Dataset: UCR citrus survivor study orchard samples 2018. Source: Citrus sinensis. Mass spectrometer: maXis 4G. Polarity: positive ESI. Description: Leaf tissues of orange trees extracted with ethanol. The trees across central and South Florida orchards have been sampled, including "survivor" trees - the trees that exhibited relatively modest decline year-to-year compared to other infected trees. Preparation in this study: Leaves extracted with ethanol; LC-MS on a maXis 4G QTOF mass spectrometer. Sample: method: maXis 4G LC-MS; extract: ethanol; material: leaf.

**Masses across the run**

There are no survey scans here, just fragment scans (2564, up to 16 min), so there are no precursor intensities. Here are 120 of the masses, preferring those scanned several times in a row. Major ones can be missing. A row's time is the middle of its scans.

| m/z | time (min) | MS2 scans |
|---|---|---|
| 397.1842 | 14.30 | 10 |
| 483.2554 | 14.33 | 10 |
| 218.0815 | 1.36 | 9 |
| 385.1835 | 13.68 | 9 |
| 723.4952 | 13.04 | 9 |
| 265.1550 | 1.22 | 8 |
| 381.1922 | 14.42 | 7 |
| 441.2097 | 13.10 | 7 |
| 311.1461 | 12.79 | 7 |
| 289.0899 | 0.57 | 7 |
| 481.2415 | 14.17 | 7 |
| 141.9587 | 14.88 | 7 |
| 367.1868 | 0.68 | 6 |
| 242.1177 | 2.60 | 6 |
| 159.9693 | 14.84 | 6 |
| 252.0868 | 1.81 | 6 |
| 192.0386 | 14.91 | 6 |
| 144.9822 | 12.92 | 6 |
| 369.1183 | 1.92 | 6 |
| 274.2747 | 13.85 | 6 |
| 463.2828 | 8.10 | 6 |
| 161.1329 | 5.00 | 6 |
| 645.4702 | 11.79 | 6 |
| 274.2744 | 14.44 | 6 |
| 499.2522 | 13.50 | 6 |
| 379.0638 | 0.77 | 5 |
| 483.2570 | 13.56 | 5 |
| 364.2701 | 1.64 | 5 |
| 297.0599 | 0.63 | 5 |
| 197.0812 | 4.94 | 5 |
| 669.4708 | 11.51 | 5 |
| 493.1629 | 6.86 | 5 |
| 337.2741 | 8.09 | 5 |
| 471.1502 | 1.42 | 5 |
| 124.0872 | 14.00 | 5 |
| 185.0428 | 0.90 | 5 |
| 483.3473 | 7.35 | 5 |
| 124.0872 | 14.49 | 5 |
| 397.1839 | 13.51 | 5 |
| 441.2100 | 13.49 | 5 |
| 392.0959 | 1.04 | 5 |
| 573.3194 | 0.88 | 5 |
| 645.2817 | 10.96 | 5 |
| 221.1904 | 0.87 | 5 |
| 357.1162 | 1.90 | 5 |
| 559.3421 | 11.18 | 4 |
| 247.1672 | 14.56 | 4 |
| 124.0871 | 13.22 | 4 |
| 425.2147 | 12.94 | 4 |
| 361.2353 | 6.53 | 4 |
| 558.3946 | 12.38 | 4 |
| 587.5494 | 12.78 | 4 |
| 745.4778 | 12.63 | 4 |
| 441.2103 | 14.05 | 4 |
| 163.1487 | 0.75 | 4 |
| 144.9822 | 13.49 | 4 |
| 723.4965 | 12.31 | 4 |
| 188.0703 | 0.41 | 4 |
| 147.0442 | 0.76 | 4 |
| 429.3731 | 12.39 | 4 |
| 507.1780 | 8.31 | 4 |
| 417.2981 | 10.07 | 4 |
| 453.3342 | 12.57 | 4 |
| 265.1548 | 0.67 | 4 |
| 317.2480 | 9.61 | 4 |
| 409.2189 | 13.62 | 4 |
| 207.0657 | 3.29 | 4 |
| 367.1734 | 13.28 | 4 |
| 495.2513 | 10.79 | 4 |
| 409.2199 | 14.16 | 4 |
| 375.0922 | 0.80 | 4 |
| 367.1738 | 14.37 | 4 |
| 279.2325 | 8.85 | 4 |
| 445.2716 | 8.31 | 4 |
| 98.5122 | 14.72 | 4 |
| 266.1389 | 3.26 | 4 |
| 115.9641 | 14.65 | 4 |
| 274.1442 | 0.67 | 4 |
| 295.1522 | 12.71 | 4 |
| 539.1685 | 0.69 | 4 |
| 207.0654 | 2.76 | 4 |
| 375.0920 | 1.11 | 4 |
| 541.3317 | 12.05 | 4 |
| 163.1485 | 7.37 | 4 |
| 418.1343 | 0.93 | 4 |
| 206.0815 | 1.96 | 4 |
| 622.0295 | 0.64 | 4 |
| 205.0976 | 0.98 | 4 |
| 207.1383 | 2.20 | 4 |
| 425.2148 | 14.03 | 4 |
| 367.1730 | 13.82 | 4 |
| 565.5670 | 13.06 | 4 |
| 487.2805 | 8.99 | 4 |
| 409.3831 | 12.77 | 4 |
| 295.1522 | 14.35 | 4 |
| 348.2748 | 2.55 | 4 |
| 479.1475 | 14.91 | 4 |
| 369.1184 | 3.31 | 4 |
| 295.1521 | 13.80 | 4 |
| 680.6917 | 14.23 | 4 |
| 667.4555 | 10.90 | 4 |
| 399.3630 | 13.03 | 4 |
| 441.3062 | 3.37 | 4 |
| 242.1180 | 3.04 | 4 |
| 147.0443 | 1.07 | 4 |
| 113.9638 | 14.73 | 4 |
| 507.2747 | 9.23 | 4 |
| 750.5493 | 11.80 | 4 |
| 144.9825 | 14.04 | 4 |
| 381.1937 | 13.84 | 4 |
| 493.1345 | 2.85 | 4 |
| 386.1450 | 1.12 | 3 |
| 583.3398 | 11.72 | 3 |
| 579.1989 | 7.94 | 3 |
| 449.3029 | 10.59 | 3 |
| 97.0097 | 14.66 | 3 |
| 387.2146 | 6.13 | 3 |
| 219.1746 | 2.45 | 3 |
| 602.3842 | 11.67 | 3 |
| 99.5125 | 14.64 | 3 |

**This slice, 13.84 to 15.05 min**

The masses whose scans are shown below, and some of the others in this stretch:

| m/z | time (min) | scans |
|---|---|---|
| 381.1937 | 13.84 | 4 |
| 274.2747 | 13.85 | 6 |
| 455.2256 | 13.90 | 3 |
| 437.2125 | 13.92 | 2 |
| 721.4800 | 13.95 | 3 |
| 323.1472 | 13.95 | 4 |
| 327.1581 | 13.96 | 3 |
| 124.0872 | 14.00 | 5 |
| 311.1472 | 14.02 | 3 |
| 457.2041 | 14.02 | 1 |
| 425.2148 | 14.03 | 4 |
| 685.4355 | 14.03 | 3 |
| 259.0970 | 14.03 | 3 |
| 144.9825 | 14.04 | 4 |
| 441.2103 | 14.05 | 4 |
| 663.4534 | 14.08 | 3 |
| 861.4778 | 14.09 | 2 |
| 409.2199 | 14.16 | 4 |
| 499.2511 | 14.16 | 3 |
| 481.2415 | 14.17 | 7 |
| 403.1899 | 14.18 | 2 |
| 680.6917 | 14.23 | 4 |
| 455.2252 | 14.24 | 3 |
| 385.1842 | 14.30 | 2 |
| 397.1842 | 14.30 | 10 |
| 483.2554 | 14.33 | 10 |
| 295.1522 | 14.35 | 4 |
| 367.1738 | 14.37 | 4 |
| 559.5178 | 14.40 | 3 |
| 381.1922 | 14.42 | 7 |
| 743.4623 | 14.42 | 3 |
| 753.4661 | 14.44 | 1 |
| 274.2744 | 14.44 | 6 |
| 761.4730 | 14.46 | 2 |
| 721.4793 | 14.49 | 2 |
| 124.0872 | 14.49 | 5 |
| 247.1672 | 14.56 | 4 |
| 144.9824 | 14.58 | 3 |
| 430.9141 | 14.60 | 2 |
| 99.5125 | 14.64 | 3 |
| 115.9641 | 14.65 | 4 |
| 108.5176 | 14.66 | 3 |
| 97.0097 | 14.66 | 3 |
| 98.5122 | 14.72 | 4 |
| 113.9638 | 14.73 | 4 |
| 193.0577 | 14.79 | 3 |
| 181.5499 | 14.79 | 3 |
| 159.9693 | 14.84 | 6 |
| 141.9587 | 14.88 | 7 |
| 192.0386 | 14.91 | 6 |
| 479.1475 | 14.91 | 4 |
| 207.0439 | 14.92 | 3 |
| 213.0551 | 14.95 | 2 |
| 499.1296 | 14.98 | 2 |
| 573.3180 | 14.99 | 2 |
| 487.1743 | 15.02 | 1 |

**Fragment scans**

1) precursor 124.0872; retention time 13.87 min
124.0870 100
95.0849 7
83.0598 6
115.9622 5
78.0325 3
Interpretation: Ion formula probably C6H10N3+. A better scan would help confirm this.

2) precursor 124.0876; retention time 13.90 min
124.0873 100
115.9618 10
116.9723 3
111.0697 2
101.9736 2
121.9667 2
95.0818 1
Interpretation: Ion formula probably C6H10N3+. A better scan would help confirm this.

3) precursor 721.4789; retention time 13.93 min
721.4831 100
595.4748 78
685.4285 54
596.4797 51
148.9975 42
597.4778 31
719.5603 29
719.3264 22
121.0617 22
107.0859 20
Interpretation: Ion formula probably C41H70O8P+. A better scan would help confirm this.

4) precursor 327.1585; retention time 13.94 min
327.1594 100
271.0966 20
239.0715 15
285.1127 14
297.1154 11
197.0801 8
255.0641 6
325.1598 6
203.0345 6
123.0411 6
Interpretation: The ion is C20H23O4+. A better scan would help confirm this.

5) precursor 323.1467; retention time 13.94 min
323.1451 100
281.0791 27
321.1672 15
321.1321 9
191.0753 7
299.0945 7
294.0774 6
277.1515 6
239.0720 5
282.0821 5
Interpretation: Unknown.

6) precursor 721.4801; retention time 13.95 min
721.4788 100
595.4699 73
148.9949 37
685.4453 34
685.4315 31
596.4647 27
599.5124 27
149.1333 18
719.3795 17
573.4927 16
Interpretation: Ion formula probably C41H70O8P+. A better scan would help confirm this.

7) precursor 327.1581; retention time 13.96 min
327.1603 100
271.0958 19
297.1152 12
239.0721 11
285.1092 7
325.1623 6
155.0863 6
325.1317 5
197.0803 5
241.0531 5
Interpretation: The ion is C20H23O4+. A better scan would help confirm this.

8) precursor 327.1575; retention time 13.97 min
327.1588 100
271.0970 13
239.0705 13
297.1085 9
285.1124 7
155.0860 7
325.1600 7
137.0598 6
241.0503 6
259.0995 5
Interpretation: Ion formula probably C18H24NaO4+. A better scan would help confirm this.

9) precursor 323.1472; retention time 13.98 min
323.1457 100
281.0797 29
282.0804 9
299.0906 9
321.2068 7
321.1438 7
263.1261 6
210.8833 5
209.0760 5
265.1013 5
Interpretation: Ion formula probably C15H24NaO6+. This spectrum alone may not be enough to confirm it.

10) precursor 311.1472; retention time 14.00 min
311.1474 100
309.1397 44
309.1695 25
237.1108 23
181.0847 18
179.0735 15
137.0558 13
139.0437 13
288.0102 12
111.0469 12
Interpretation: Ion formula probably C14H24NaO6+. A better scan would help confirm this.

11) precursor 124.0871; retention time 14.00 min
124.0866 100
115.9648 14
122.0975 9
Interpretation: The ion is C6H10N3+. A better scan would help confirm this.

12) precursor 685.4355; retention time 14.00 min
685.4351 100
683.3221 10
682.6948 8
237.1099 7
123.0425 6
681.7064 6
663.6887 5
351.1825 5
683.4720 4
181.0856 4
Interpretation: The ion is C42H63NaO4P+. Another ion of the same compound would help confirm this.

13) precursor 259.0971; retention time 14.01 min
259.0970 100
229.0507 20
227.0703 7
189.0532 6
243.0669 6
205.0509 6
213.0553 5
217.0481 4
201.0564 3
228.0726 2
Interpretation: The ion is C15H15O4+. A better scan would help confirm this. Estimated probability 0.98.
Fragment ions: 213.0553 = C13H9O3+ | 227.0703 = C14H11O3+ | 229.0507 = C13H9O4+ | 259.0970 = precursor

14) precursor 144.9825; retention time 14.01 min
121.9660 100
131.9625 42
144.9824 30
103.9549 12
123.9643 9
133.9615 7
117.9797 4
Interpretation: Likely inorganic or metal-containing ion. Estimated probability 0.80.

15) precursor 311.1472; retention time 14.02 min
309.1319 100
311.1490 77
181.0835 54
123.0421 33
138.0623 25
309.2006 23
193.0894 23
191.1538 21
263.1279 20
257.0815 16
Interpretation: No confident match or formula.

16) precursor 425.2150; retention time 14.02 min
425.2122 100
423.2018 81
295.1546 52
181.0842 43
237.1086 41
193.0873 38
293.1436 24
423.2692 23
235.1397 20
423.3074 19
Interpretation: Unassigned.

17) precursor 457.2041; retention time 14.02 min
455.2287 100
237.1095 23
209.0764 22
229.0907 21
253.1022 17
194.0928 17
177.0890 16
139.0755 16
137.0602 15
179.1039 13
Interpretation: Low-mass fragments fit 137.0602 C8H9O2+.

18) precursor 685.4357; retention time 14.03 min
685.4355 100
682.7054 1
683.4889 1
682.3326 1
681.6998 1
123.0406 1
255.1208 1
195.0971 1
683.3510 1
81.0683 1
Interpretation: The ion is C42H63NaO4P+. Another ion of the same compound would help confirm this.

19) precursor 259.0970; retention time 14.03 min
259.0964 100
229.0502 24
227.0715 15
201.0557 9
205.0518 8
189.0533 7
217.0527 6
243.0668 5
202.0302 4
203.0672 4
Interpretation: The ion is C15H15O4+. A better scan would help confirm this.

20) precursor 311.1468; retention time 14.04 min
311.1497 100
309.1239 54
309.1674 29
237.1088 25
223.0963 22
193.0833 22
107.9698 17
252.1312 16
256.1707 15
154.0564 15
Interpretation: No confident match or formula.

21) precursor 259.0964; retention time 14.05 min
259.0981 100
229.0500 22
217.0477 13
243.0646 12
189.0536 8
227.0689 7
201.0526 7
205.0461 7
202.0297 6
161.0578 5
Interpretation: The ion is C15H15O4+. A better scan would help confirm this.

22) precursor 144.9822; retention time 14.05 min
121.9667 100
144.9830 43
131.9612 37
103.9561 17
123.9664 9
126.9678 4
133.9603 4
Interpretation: Likely inorganic or metal-containing ion. Estimated probability 0.80.

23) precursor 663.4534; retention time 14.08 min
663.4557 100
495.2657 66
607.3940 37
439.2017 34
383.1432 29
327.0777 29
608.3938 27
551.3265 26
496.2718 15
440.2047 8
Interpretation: Level 2: Tris(2,4-di-tert-butylphenyl)phosphate | C42H63O4P | [M+H]+ | CC(C)(C)c1ccc(OP(=O)(Oc2ccc(C(C)(C)C)cc2C(C)(C)C)Oc2ccc(C(C)(C)C)cc2C(C)(C)C)c(C(C)(C)C)c1.
Fragment ions: 327.0777 = C18H16O4P+ | 495.2657 = C30H40O4P+ | 663.4557 = precursor

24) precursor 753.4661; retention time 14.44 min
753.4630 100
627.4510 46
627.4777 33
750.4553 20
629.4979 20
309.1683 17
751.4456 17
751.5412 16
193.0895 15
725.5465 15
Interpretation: Unassigned.

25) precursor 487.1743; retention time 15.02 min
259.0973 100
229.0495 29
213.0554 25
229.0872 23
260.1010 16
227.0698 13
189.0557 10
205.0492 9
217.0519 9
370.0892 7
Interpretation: Ion formula probably C29H27O7+. Another ion of the same compound would help confirm this. Estimated probability 0.55.
Fragment ions: 189.0557 = C11H9O3+ | 205.0492 = C11H9O4+ | 213.0554 = C13H9O3+ | 227.0698 = C14H11O3+ | 229.0495 = C13H9O4+ | 259.0973 = C15H15O4+

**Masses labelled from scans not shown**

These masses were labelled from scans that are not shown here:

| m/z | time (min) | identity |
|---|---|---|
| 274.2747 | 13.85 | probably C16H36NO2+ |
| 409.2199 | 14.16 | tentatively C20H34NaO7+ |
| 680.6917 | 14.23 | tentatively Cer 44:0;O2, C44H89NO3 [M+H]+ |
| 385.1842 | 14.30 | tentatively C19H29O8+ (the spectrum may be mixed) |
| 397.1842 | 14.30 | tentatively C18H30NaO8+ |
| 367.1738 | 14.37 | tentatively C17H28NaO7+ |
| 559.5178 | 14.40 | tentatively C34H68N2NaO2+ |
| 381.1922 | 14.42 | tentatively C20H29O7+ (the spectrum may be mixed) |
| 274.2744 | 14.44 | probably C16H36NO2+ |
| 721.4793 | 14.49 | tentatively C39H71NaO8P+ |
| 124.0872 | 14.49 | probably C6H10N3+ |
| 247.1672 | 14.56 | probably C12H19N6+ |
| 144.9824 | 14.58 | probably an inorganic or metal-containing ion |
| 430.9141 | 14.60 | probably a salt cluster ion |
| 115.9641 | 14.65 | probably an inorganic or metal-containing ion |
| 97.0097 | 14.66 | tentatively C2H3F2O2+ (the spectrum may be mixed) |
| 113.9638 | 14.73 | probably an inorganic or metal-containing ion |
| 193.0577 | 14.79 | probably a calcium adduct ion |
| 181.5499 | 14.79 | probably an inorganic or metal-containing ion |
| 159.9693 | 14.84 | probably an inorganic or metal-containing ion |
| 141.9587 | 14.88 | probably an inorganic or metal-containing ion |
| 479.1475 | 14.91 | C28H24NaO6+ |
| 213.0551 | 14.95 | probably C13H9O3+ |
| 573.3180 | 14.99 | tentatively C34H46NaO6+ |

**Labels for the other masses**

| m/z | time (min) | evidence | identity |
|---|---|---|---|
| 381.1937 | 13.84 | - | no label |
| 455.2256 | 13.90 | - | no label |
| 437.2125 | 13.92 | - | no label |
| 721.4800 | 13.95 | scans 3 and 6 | tentatively C41H70O8P+ |
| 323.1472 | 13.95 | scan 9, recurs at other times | tentatively C15H24NaO6+ (perhaps background, or a peak's tail) |
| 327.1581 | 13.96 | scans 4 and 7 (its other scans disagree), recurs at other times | probably C20H23O4+ (perhaps background, or a peak's tail) |
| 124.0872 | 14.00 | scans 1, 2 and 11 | tentatively C6H10N3+ |
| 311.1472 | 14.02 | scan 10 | tentatively C14H24NaO6+ |
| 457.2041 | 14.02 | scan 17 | no label |
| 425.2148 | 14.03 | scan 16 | no label |
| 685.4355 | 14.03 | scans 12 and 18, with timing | probably [M+Na]+ of the molecule that gives 663.4534 (putatively Tris(2,4-di-tert-butylphenyl)phosphate), usually a lab contaminant |
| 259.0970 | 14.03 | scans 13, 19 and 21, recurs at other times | probably C15H15O4+ (perhaps background, or a peak's tail) |
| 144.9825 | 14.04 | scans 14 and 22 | probably an inorganic or metal-containing ion |
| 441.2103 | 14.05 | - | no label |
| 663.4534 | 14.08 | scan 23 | putatively Tris(2,4-di-tert-butylphenyl)phosphate, C42H63O4P [M+H]+, usually a lab contaminant |
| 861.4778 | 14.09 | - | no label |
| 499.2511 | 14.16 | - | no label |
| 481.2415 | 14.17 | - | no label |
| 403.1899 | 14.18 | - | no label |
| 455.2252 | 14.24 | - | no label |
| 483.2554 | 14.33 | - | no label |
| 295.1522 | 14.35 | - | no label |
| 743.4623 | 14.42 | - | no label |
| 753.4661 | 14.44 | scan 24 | no label |
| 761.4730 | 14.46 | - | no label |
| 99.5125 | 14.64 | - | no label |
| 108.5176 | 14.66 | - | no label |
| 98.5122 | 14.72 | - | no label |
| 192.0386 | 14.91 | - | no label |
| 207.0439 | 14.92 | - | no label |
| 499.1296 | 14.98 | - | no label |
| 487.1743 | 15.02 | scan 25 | tentatively C29H27O7+ |

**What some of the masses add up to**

- At 14.08 min, 2 masses probably come from one molecule, putatively Tris(2,4-di-tert-butylphenyl)phosphate (C42H63O4P), usually a lab contaminant: 663.4534 [M+H]+ and 685.4355 [M+Na]+.